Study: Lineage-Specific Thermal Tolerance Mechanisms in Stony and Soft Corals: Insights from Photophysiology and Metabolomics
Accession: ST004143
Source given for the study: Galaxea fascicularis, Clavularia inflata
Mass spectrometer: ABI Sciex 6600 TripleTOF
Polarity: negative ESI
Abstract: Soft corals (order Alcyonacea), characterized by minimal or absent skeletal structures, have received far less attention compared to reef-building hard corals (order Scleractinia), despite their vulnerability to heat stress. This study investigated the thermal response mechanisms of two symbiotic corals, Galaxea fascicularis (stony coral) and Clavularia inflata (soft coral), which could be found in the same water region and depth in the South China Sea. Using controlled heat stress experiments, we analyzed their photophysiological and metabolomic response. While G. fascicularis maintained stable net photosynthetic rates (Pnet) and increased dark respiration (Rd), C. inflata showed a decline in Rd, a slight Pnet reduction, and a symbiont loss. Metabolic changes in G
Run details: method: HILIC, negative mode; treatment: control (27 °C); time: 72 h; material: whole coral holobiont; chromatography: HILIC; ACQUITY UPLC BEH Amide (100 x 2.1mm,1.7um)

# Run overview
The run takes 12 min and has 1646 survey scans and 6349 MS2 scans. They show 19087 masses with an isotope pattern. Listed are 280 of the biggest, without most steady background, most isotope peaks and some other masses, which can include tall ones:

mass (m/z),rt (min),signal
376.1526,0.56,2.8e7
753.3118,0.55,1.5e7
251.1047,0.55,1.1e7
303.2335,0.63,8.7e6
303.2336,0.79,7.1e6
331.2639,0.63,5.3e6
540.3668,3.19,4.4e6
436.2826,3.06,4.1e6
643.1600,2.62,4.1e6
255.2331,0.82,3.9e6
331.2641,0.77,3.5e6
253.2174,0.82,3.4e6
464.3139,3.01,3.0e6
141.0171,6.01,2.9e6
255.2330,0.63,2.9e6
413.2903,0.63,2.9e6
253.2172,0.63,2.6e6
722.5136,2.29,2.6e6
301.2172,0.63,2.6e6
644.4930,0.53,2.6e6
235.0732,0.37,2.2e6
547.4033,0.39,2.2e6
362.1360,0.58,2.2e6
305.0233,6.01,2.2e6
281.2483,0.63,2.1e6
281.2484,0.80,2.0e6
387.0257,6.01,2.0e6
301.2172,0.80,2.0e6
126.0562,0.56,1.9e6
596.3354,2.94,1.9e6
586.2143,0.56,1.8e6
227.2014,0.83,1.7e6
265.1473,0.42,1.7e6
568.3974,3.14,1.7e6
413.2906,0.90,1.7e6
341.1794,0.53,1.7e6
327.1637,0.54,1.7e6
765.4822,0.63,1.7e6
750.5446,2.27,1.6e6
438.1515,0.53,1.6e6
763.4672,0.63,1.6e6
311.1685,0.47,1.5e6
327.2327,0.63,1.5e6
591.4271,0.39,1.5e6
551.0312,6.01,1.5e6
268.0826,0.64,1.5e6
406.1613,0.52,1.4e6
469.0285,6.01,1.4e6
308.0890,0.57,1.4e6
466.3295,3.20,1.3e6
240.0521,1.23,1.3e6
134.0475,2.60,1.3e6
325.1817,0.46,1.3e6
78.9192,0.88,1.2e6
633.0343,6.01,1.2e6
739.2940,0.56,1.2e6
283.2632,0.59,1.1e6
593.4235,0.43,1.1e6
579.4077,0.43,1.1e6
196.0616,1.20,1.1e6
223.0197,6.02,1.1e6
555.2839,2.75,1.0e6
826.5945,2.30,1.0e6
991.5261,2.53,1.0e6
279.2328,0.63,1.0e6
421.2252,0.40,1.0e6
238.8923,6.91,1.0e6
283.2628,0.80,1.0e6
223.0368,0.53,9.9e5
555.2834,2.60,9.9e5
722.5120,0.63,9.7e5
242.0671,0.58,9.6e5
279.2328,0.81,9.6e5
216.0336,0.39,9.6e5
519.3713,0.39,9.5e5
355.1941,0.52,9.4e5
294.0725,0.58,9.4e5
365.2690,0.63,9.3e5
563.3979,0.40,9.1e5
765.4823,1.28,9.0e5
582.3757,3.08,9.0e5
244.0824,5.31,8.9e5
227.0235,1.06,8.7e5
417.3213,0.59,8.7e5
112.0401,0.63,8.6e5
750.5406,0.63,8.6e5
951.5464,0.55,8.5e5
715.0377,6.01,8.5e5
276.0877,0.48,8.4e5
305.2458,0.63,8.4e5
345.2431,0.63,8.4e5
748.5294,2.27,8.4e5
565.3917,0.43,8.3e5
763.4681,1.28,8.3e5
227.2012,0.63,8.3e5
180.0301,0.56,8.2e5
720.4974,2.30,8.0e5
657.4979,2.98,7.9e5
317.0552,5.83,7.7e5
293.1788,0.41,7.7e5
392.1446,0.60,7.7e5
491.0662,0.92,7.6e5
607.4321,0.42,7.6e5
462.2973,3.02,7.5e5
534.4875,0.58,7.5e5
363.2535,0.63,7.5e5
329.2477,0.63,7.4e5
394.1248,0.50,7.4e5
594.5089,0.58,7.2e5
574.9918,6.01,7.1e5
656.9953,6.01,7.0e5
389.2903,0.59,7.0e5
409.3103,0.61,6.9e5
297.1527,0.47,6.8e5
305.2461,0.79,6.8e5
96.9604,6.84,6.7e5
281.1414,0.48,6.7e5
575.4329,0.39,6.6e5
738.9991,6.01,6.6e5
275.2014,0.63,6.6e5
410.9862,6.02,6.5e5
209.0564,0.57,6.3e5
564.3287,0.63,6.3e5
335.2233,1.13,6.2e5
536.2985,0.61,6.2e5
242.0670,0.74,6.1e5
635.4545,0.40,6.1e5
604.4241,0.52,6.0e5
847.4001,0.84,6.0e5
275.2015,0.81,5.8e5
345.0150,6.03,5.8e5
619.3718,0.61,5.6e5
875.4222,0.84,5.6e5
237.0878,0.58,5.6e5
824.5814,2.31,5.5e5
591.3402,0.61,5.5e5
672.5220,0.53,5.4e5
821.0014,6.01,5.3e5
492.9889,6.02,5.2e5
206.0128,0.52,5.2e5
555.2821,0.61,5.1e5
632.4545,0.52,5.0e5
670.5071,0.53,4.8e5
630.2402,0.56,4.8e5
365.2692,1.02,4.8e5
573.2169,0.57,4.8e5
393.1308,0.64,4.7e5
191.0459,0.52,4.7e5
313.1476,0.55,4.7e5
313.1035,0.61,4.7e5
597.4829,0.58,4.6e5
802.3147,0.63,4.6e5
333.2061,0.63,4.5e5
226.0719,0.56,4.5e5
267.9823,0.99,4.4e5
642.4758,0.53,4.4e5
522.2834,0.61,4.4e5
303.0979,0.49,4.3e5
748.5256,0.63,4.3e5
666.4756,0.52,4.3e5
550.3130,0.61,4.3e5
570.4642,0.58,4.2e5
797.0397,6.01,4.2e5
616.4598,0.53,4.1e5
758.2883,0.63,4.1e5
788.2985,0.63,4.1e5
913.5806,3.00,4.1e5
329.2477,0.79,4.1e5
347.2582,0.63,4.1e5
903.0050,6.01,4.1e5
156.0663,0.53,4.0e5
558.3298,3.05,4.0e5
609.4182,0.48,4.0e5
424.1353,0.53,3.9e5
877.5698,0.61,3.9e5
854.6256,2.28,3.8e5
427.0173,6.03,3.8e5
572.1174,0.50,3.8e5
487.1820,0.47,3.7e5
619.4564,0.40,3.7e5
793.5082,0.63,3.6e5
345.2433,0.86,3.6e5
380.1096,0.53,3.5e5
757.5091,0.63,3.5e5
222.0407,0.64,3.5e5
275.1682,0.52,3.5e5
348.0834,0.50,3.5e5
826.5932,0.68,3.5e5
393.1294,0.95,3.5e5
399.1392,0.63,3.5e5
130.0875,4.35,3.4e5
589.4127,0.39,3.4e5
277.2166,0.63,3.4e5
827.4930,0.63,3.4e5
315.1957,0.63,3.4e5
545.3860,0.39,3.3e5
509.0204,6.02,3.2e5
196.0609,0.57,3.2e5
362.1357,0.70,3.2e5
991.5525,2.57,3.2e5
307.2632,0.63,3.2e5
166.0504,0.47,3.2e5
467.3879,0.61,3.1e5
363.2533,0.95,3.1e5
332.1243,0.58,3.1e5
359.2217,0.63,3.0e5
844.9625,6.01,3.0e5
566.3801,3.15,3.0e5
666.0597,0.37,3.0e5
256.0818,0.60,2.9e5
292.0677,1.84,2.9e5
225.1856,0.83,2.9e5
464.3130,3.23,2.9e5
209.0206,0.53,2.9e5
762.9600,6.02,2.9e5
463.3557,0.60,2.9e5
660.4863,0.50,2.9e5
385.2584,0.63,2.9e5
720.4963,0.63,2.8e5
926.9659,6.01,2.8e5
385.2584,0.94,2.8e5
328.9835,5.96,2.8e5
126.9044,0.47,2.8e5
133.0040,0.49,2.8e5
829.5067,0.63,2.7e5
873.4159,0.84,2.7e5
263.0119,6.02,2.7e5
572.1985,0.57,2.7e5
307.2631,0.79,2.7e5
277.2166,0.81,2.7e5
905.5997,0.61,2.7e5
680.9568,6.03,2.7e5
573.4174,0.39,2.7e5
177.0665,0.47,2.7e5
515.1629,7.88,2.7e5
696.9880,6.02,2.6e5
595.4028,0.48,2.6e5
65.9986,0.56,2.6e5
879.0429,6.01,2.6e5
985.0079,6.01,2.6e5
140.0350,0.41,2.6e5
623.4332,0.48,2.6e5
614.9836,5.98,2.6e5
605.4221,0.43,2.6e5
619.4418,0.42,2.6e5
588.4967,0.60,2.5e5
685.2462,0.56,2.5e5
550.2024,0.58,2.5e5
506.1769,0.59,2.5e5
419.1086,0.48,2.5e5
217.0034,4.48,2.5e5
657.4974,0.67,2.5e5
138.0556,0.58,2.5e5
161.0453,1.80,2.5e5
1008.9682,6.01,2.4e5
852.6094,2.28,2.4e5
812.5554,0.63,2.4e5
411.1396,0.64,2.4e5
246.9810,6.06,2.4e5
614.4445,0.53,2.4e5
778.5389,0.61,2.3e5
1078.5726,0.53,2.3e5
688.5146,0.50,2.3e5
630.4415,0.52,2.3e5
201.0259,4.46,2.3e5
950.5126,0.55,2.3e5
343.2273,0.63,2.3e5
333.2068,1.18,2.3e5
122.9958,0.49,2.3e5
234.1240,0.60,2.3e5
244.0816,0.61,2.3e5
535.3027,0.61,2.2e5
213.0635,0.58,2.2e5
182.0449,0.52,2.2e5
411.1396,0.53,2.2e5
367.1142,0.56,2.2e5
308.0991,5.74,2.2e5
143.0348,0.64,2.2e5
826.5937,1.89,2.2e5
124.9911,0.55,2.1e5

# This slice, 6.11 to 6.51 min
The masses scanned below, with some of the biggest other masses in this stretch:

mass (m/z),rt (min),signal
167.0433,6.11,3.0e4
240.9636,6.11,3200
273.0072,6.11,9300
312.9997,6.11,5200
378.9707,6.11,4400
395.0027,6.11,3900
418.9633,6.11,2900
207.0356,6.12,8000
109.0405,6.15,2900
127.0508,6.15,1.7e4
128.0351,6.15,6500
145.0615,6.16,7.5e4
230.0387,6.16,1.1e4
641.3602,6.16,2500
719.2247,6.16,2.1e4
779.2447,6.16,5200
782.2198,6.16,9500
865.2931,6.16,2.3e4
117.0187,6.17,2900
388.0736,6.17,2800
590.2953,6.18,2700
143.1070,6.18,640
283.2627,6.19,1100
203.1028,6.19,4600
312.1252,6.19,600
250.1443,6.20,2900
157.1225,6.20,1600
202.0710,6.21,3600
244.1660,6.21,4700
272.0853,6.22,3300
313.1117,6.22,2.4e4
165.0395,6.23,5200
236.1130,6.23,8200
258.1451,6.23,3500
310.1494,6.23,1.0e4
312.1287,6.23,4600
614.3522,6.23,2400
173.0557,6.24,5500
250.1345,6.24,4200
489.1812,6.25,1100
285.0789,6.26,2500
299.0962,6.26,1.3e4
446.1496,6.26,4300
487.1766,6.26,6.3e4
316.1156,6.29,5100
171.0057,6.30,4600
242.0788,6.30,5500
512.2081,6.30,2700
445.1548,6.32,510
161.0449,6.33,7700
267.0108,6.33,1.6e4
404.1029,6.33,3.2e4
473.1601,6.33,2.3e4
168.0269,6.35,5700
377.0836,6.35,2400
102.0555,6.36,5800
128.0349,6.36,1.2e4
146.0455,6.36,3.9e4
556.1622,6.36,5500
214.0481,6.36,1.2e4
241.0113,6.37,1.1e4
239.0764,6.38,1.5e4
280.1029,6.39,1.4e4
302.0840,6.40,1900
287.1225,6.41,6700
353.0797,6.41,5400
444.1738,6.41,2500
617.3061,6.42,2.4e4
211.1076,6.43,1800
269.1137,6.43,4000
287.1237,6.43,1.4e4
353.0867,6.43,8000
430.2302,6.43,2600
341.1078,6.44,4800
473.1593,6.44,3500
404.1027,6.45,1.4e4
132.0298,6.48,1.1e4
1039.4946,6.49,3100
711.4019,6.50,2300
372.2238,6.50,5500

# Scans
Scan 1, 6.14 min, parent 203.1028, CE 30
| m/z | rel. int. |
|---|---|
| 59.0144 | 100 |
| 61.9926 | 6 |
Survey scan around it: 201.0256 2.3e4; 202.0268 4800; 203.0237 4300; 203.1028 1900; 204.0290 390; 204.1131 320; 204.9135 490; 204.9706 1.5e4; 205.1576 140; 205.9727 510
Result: Tentative composition C8H15N2O4-. (p = 0.68) The spectrum may be mixed.
Chance of each structure for C8H16N2O4 [M-H]-:
  N(6)-acetyl-N(6)-hydroxy-lysine, CC(=O)N(O)CCCCC(N)C(=O)O (0.25)
  something else (0.75)

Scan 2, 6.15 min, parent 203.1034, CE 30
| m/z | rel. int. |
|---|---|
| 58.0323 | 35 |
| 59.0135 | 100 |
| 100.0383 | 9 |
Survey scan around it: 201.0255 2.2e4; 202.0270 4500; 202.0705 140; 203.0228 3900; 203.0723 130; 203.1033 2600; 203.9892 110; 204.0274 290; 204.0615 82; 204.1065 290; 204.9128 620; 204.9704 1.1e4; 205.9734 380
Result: Ion C8H15N2O4-, likely [M-H]- of C8H16N2O4; structure open. (p = 0.91) The spectrum may be mixed.

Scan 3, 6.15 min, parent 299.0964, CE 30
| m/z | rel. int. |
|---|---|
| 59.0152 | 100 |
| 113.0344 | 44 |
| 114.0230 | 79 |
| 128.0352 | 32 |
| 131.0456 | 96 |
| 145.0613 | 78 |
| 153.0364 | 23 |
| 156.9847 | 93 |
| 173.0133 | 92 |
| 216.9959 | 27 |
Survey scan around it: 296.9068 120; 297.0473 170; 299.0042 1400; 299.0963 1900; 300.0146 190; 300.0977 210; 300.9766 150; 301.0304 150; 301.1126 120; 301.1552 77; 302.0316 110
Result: Small ions: 128.0352 C5H6NO3-, 113.0344 C4H5N2O2-, 59.0152 C2H3O2-.

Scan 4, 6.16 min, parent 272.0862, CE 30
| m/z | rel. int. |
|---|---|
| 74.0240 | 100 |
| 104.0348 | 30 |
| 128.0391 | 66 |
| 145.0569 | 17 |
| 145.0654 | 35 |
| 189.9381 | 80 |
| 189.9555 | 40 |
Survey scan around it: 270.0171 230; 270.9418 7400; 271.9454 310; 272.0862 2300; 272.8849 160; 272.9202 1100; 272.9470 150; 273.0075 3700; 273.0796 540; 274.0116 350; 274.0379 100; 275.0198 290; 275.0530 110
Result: Small ions: 104.0348 C3H6NO3-, 74.0240 C2H4NO2-. Often a marker: 74.0240 (glycinate); isomers are possible.

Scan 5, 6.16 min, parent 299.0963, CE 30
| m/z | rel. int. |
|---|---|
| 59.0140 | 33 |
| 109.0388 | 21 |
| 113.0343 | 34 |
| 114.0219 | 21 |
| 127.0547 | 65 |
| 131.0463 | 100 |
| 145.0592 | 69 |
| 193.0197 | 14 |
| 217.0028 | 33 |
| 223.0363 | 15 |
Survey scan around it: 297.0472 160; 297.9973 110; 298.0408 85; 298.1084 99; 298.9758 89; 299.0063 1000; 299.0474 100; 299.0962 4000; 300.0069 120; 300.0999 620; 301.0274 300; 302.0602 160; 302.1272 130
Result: Small ions: 113.0343 C4H5N2O2-, 59.0140 C2H3O2-.

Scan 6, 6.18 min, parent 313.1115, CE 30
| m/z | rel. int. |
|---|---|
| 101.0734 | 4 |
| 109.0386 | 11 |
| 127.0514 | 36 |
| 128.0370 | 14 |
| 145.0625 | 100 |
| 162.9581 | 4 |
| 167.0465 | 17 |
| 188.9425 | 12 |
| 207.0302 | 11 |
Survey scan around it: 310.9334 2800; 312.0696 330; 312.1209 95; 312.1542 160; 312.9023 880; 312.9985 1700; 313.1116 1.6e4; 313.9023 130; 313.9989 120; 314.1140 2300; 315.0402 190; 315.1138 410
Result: Fragment formulas: 145.0625 C5H9N2O3-, 127.0514 C5H7N2O2-. Tentative composition C12H17N4O6-. (p = 0.54)

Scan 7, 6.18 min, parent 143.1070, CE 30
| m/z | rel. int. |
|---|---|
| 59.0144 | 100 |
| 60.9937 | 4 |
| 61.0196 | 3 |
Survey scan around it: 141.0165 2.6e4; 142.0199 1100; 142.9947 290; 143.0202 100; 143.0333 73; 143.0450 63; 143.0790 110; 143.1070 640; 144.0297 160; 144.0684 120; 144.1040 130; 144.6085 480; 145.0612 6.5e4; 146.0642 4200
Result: Ion C8H15O2-, likely [M-H]- of C8H16O2; structure open. (p = 0.86) The spectrum may be mixed.
Chance of each structure for C8H16O2 [M-H]-:
  Hexyl acetate, CCCCCCOC(C)=O (0.32)
  something else (0.68)

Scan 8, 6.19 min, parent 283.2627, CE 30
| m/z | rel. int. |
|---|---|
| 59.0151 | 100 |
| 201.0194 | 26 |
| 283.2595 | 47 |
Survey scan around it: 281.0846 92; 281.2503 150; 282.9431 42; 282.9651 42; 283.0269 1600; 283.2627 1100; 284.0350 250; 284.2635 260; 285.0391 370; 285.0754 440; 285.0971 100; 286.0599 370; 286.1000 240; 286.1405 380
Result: Ion C18H35O2-, likely [M-H]- of C18H36O2; structure open. (p = 0.94) The spectrum may be mixed.
Chance of each structure for C18H36O2 [M-H]-:
  Palmityl acetate, CCCCCCCCCCCCCCCCOC(C)=O (0.27)
  something else (0.73)

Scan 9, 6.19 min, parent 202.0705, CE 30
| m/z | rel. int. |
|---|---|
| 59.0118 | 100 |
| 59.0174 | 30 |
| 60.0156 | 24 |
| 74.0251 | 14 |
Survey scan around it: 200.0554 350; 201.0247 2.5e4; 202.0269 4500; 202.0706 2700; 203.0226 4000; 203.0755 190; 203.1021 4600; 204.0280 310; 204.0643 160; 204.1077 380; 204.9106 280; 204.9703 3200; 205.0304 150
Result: The ion is C8H12NO5-. A better scan would help confirm this. Some main peaks are unassigned, so the spectrum may be mixed. The spectrum may be mixed.

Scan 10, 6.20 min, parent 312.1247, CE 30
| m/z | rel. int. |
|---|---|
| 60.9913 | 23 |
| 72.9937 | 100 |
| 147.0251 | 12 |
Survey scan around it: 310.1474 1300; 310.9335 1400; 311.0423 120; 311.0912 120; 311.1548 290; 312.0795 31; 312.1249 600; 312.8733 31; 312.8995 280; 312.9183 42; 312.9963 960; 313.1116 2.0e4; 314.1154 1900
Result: Tentative composition C18H18NO4-. (p = 0.62)

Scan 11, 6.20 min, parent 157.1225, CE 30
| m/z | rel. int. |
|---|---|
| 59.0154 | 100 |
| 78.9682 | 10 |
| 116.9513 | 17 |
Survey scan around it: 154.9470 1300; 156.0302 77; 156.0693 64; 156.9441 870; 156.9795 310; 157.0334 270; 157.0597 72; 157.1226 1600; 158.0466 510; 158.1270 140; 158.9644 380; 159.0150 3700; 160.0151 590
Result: The ion is C9H17O2-. A better scan would help confirm this. Some main peaks are unassigned, so the spectrum may be mixed.

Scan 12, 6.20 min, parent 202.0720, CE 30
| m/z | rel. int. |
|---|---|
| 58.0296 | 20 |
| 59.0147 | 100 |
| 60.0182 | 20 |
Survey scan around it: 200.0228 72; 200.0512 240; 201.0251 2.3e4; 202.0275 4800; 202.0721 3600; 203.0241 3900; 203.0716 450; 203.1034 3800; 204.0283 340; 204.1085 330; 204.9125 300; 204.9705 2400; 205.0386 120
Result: Assigned product ions: 59.0147 C2H3O2-, 58.0296 C2H4NO-. Ion C8H12NO5-, likely [M-H]- of C8H13NO5; structure open. (p = 0.78) The spectrum may be mixed.

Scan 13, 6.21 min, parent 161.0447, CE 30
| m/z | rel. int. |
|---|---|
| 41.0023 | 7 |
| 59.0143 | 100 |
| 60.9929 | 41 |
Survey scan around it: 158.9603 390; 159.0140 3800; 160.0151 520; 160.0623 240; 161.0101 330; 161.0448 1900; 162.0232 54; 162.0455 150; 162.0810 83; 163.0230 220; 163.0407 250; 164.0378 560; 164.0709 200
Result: The ion is C6H9O5-. (p = 0.99)

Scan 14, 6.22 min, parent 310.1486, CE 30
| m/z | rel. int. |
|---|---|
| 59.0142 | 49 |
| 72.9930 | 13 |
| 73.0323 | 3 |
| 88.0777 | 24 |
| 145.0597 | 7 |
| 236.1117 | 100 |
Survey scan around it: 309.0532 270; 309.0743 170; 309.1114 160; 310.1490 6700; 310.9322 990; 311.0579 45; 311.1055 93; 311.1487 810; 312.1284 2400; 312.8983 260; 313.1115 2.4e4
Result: Ranked ion formulas (unconfirmed): C12H24NO8-, score 0.54. Under C12H24NO8-: fragment formulas: 236.1117 C9H18NO6-, 59.0142 C2H3O2-.

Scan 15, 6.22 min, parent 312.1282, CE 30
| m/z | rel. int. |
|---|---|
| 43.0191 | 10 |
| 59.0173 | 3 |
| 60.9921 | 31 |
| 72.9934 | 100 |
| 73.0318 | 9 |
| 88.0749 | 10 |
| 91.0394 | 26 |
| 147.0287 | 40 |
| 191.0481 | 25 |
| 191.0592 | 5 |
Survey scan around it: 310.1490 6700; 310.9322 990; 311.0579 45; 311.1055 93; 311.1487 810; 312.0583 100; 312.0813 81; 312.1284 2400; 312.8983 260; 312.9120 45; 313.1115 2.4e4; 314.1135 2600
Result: Small ions: 91.0394 C3H7O3-, 72.9934 C2HO3-, 43.0191 C2H3O-.

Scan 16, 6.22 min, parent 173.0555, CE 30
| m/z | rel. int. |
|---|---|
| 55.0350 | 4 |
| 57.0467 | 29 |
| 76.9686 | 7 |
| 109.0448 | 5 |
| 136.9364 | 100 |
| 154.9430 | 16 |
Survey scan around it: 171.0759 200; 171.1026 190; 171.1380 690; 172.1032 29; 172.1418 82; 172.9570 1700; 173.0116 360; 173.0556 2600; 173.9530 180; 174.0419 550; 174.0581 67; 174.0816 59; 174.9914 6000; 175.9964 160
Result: Tentative composition C6H9N2O4-. Another ion of the same compound would help confirm this. Some main peaks are unassigned, so the spectrum may be mixed.

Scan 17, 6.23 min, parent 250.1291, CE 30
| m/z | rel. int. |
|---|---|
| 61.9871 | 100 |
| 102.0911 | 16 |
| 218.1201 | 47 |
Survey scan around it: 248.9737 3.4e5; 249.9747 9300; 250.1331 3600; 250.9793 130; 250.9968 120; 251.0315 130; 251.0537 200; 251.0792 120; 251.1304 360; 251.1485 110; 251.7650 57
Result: Tentative composition C10H20NO6-. (p = 0.52)

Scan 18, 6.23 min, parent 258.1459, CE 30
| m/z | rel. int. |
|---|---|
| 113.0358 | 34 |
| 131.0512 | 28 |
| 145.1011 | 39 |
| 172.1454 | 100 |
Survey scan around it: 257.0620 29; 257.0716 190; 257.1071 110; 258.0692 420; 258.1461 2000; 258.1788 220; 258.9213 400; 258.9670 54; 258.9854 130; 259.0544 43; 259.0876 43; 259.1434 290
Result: Ion C11H20N3O4-, likely [M-H]- of C11H21N3O4; structure open. (p = 0.95).
Chance of each structure for C11H21N3O4 [M-H]-:
  CC(=O)NC(C)C(=O)NC(CCCCN)C(=O)O (in silico) (0.10)
  something else (0.90)

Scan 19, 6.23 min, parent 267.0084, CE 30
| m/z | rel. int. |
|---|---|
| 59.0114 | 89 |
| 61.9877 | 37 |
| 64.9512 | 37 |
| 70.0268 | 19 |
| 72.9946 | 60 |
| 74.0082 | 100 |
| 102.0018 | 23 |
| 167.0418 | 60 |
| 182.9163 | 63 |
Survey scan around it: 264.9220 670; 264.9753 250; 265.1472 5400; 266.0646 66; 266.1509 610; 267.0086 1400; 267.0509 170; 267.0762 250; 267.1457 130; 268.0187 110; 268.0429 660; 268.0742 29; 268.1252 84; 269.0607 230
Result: The ion is C7H11N2O5S2-. (p = 0.94) Class: Carboxylic acids and derivatives. A better scan would help confirm this.

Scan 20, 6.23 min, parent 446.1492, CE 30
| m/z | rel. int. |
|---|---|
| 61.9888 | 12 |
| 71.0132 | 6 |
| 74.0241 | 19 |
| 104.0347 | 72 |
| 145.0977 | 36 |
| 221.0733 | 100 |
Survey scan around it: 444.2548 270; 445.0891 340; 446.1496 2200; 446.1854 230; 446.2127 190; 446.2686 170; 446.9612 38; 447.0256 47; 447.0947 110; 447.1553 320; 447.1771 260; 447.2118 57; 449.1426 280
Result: Ranked ion formulas (unconfirmed): C28H20N3O3-, score 0.14. Small ions: 104.0347 C3H6NO3-, 74.0241 C2H4NO2-, 71.0132 C3H3O2-. Often a marker: 74.0241 (glycinate); isomers are possible.

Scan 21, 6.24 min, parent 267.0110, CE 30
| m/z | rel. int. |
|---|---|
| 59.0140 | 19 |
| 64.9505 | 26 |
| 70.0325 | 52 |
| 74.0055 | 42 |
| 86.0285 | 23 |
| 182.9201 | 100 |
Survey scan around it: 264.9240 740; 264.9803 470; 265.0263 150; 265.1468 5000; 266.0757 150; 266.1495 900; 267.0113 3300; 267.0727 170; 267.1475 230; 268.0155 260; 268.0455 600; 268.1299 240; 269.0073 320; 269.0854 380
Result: The ion is C7H11N2O5S2-. A better scan would help confirm this. Some main peaks are unassigned, so the spectrum may be mixed.

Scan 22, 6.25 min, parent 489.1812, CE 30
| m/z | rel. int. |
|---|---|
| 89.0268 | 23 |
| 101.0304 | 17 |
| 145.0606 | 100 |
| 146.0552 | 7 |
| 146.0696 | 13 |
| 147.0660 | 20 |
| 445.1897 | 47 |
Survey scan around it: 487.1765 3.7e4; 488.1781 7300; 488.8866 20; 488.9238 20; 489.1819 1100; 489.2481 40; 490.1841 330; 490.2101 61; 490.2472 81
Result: Ranked ion formulas (unconfirmed): C23H29N4O6S-, score 0.11. Neutral losses: CO2 to 445.1897. Small ions: 145.0606 C5H9N2O3-.

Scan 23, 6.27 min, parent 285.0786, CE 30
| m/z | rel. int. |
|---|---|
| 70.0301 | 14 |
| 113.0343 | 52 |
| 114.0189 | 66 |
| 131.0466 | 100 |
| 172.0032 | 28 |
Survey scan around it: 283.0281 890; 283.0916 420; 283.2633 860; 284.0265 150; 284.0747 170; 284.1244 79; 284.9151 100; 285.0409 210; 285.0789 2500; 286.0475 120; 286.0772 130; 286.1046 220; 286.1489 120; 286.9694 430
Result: Small ions: 114.0189 C4H4NO3-, 113.0343 C4H5N2O2-, 70.0301 C3H4NO-.

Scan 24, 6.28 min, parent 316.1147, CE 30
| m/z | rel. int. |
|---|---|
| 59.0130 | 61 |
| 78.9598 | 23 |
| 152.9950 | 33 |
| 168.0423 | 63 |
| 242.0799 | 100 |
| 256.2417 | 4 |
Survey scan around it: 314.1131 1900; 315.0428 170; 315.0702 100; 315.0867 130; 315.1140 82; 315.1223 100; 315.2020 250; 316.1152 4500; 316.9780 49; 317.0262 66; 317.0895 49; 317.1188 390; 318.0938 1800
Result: Peaks explained: 242.0799 C7H17NO6P-, 168.0423 C4H11NO4P-. Glycero-3-phosphocholine, C[N+](C)(C)CCOP(=O)([O-])OCC(O)CO; C8H20NO6P, [M+CH3COO]-. No standard was run. (p = 0.99).
Chance of each structure for C8H20NO6P [M+CH3COO]-:
  Glycero-3-phosphocholine, C[N+](C)(C)CCOP(=O)([O-])OCC(O)CO (0.99)
  something else (0.01)

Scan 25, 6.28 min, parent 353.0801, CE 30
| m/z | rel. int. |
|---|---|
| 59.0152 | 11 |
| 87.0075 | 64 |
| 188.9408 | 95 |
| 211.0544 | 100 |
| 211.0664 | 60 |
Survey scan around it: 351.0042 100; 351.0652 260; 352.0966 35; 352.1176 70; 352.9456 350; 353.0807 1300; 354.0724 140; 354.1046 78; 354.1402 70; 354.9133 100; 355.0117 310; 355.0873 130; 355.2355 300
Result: Small ions: 87.0075 C3H3O3-, 59.0152 C2H3O2-.

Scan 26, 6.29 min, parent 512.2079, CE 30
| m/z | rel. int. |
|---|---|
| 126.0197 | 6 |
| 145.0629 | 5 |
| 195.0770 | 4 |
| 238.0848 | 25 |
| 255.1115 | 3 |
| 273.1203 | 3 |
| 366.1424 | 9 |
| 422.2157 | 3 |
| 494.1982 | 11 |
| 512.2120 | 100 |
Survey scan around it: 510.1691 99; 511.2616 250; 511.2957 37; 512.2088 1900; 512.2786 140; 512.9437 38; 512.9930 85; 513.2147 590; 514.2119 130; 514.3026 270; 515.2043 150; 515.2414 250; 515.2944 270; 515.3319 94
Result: Neutral losses: H2O to 494.1982. Small ions: 126.0197 C5H4NO3-.

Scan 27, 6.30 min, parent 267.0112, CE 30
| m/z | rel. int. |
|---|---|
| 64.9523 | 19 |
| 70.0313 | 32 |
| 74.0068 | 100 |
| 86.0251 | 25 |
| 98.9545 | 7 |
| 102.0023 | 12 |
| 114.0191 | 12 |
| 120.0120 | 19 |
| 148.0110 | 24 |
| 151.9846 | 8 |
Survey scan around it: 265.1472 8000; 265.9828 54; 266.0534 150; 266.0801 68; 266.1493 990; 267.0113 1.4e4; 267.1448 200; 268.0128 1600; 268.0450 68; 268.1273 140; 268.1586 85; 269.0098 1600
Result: Assigned product ions: 120.0120 C3H6NO2S-, 86.0251 C3H4NO2-, 74.0068 C2H4NS-, 70.0313 C3H4NO-. Ion C7H11N2O5S2-, likely [M-H]- of C7H12N2O5S2; structure open. (p = 0.99).
Chance of each structure for C7H12N2O5S2 [M-H]-:
  NC(CSSCC(NC=O)C(=O)O)C(=O)O (in silico) (0.17)
  NC(CSSCC(N)(C=O)C(=O)O)C(=O)O (0.05)
  NC(CSSC(C=O)C(N)C(=O)O)C(=O)O (0.04)
  something else (0.74)

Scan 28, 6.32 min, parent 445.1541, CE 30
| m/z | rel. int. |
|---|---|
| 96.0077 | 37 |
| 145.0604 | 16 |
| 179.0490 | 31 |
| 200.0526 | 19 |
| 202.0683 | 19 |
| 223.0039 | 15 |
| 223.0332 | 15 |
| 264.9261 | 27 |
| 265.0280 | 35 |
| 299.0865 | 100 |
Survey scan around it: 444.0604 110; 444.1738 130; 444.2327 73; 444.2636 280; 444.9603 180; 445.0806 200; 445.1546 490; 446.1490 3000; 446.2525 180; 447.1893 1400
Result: Ranked ion formulas (unconfirmed): C21H25N4O5S-, score 0.24. Small ions: 145.0604 C5H9N2O3-.

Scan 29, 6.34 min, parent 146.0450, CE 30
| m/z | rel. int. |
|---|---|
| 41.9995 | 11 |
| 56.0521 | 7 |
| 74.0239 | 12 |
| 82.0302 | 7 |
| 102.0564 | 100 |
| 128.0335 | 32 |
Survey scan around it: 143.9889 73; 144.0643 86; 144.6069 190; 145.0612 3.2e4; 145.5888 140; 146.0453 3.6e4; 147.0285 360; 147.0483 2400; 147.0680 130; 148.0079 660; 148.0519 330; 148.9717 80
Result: Losses: H2O (water) to 128.0335, CO2 (carbon dioxide) to 102.0564. Neutral formula C5H9NO4 ([M-H]-); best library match glutamic acid, SMILES NC(CCC(=O)O)C(=O)O.

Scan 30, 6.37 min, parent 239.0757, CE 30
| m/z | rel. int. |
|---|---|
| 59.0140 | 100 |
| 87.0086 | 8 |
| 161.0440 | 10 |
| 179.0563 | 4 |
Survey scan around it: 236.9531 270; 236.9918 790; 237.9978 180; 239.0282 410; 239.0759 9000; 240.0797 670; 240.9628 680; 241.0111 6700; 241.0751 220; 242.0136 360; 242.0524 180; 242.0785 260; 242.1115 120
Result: Assigned ions: 161.0440 C6H9O5-, 87.0086 C3H3O3-, 59.0140 C2H3O2-. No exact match. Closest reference: myo-Inositol, OC1C(O)C(O)C(O)C(O)C1O ([M+HCOO]- 225.0616), shifted by +14.0157 (+CH2). So [M+HCOO]- of C7H14O6. Reads as one more CH2 (methylated form or homolog).

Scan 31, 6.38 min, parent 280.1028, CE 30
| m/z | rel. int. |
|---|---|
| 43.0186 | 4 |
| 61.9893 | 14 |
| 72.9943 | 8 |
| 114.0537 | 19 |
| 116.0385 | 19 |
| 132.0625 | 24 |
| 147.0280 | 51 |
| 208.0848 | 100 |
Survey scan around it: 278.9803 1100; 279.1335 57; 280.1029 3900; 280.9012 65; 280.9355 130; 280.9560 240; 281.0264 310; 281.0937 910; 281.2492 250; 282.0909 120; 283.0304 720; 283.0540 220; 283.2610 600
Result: Ranked ion formulas (unconfirmed): C11H22NO3S2-, score 0.11. Small ions: 72.9943 C2HO3-.

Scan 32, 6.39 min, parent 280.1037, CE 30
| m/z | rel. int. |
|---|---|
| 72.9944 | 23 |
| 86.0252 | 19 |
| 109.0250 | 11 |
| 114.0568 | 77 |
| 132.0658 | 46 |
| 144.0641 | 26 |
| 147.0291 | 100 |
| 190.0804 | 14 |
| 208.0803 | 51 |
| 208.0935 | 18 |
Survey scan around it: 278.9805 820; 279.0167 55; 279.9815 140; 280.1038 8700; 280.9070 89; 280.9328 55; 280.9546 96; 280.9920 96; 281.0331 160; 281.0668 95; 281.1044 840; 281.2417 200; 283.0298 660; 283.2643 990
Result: Peaks explained: 208.0803 C7H14NO6-, 147.0291 C5H7O5-, 132.0658 C5H10NO3-, 114.0568 C5H8NO2-. The ion is C10H18NO8-. (p = 0.97)

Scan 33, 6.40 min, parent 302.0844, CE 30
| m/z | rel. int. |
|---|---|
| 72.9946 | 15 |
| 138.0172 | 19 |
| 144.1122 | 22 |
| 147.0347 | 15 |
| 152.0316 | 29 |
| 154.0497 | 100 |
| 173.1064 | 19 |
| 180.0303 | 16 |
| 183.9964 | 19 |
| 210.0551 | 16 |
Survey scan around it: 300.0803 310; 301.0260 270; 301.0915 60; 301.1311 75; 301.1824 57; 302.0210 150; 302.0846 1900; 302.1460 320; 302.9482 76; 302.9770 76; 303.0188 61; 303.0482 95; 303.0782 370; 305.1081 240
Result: The ion is C10H17NNaO8-. Another ion of the same compound would help confirm this. (p = 0.95)

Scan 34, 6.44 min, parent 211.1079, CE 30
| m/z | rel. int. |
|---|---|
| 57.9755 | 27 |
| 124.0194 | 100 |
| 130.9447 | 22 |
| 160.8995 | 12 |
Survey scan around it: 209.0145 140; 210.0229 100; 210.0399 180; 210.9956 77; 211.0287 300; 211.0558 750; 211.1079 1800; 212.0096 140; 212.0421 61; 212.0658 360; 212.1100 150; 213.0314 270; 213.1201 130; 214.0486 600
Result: Tentative composition C10H15N2O3-. Some main peaks are unassigned, so the spectrum may be mixed.

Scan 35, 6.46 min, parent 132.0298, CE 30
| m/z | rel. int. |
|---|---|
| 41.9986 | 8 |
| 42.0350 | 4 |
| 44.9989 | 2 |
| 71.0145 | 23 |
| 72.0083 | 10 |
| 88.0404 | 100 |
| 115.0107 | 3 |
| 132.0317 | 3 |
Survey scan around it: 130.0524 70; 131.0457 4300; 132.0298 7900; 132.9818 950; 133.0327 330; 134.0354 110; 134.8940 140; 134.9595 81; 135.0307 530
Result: Assigned ions: 88.0404 C3H6NO2-, 72.0083 C2H2NO2-, 71.0145 C3H3O2-. The ion is C4H6NO4-. (p = 1.00)

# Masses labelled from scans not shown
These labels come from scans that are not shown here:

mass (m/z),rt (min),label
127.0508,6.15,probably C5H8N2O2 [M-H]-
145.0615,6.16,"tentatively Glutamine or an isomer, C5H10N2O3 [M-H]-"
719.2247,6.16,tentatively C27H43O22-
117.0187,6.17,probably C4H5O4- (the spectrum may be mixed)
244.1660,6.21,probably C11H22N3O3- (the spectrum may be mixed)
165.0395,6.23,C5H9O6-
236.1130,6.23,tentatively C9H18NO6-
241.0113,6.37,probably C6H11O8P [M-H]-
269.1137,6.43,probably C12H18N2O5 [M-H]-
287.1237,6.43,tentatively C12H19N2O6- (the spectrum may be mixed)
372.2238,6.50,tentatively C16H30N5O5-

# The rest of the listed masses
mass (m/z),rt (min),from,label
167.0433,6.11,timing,probably [M+Na-2H]- of the molecule that gives 145.0615 (tentatively Glutamine or an isomer)
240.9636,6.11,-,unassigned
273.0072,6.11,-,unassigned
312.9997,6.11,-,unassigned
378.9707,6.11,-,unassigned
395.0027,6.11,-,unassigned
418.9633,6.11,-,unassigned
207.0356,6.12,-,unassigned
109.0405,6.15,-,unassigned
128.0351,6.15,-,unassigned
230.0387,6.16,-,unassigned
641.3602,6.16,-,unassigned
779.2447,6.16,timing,probably [M+CH3COO]- of the molecule that gives 719.2247 (tentatively C27H44O22)
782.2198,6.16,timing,probably [M+NO3]- of the molecule that gives 719.2247 (tentatively C27H44O22)
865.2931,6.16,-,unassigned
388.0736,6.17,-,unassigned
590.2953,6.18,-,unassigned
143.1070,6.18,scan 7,probably C8H16O2 [M-H]- (the spectrum may be mixed)
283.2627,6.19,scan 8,probably C18H36O2 [M-H]- (the spectrum may be mixed)
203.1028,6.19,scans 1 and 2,probably C8H16N2O4 [M-H]- (the spectrum may be mixed)
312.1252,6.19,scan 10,tentatively C18H18NO4-
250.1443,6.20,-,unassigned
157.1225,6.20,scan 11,probably C9H17O2- (the spectrum may be mixed)
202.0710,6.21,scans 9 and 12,probably C8H13NO5 [M-H]- (the spectrum may be mixed)
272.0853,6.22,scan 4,unassigned
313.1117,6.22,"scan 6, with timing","tentatively C12H17N4O6-, though it may just be [2M+Na-2H]- of the molecule that gives 145.0615 (tentatively Glutamine or an isomer)"
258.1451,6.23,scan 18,probably C11H21N3O4 [M-H]-
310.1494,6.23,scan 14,unassigned
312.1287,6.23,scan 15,unassigned
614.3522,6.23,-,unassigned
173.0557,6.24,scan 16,tentatively C6H9N2O4- (the spectrum may be mixed)
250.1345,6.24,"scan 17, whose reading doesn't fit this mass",unassigned
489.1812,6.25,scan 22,unassigned
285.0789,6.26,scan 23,unassigned
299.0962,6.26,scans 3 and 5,unassigned
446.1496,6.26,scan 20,unassigned
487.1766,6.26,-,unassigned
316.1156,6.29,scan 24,"Glycero-3-phosphocholine, C8H20NO6P [M+CH3COO]-"
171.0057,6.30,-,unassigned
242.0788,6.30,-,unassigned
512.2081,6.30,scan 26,unassigned
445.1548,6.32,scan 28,unassigned
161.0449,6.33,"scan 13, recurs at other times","C6H9O5- (perhaps background, or a peak's tail)"
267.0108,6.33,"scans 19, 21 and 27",probably C7H12N2O5S2 [M-H]-
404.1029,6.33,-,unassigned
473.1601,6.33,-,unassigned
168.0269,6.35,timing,probably [M+Na-2H]- of the molecule that gives 146.0455 (putatively glutamic acid)
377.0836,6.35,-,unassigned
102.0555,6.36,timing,probably an in-source fragment of the molecule that gives 146.0455 (putatively glutamic acid)
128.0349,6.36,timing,probably [M-H-H2O]- of the molecule that gives 146.0455 (putatively glutamic acid)
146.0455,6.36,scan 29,"putatively glutamic acid, C5H9NO4 [M-H]-"
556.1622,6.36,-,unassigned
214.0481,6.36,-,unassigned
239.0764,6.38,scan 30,probably C7H14O6 [M+HCOO]-
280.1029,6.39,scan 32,C10H18NO8-
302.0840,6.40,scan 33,probably C10H17NNaO8-
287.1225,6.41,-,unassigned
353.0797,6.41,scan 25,unassigned
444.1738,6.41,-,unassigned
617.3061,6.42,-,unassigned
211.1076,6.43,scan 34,tentatively C10H15N2O3- (the spectrum may be mixed)
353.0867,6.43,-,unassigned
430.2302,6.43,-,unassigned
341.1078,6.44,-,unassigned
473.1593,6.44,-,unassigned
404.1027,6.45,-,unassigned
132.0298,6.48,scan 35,C4H6NO4-
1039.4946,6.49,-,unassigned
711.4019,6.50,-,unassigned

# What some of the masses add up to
- At 6.16 min, 2 masses probably come from one molecule, tentatively Glutamine or an isomer (C5H10N2O3): 145.0615 [M-H]- and 167.0433 [M+Na-2H]-.
- At 6.16 min, 3 masses probably come from one molecule, C27H44O22: 719.2247 [M-H]-, 779.2447 [M+CH3COO]- and 782.2198 [M+NO3]-.
- At 6.36 min, 4 masses probably come from one molecule, putatively glutamic acid (C5H9NO4): 146.0455 [M-H]-, 168.0269 [M+Na-2H]-, 128.0349 [M-H-H2O]- and 102.0555 fragment.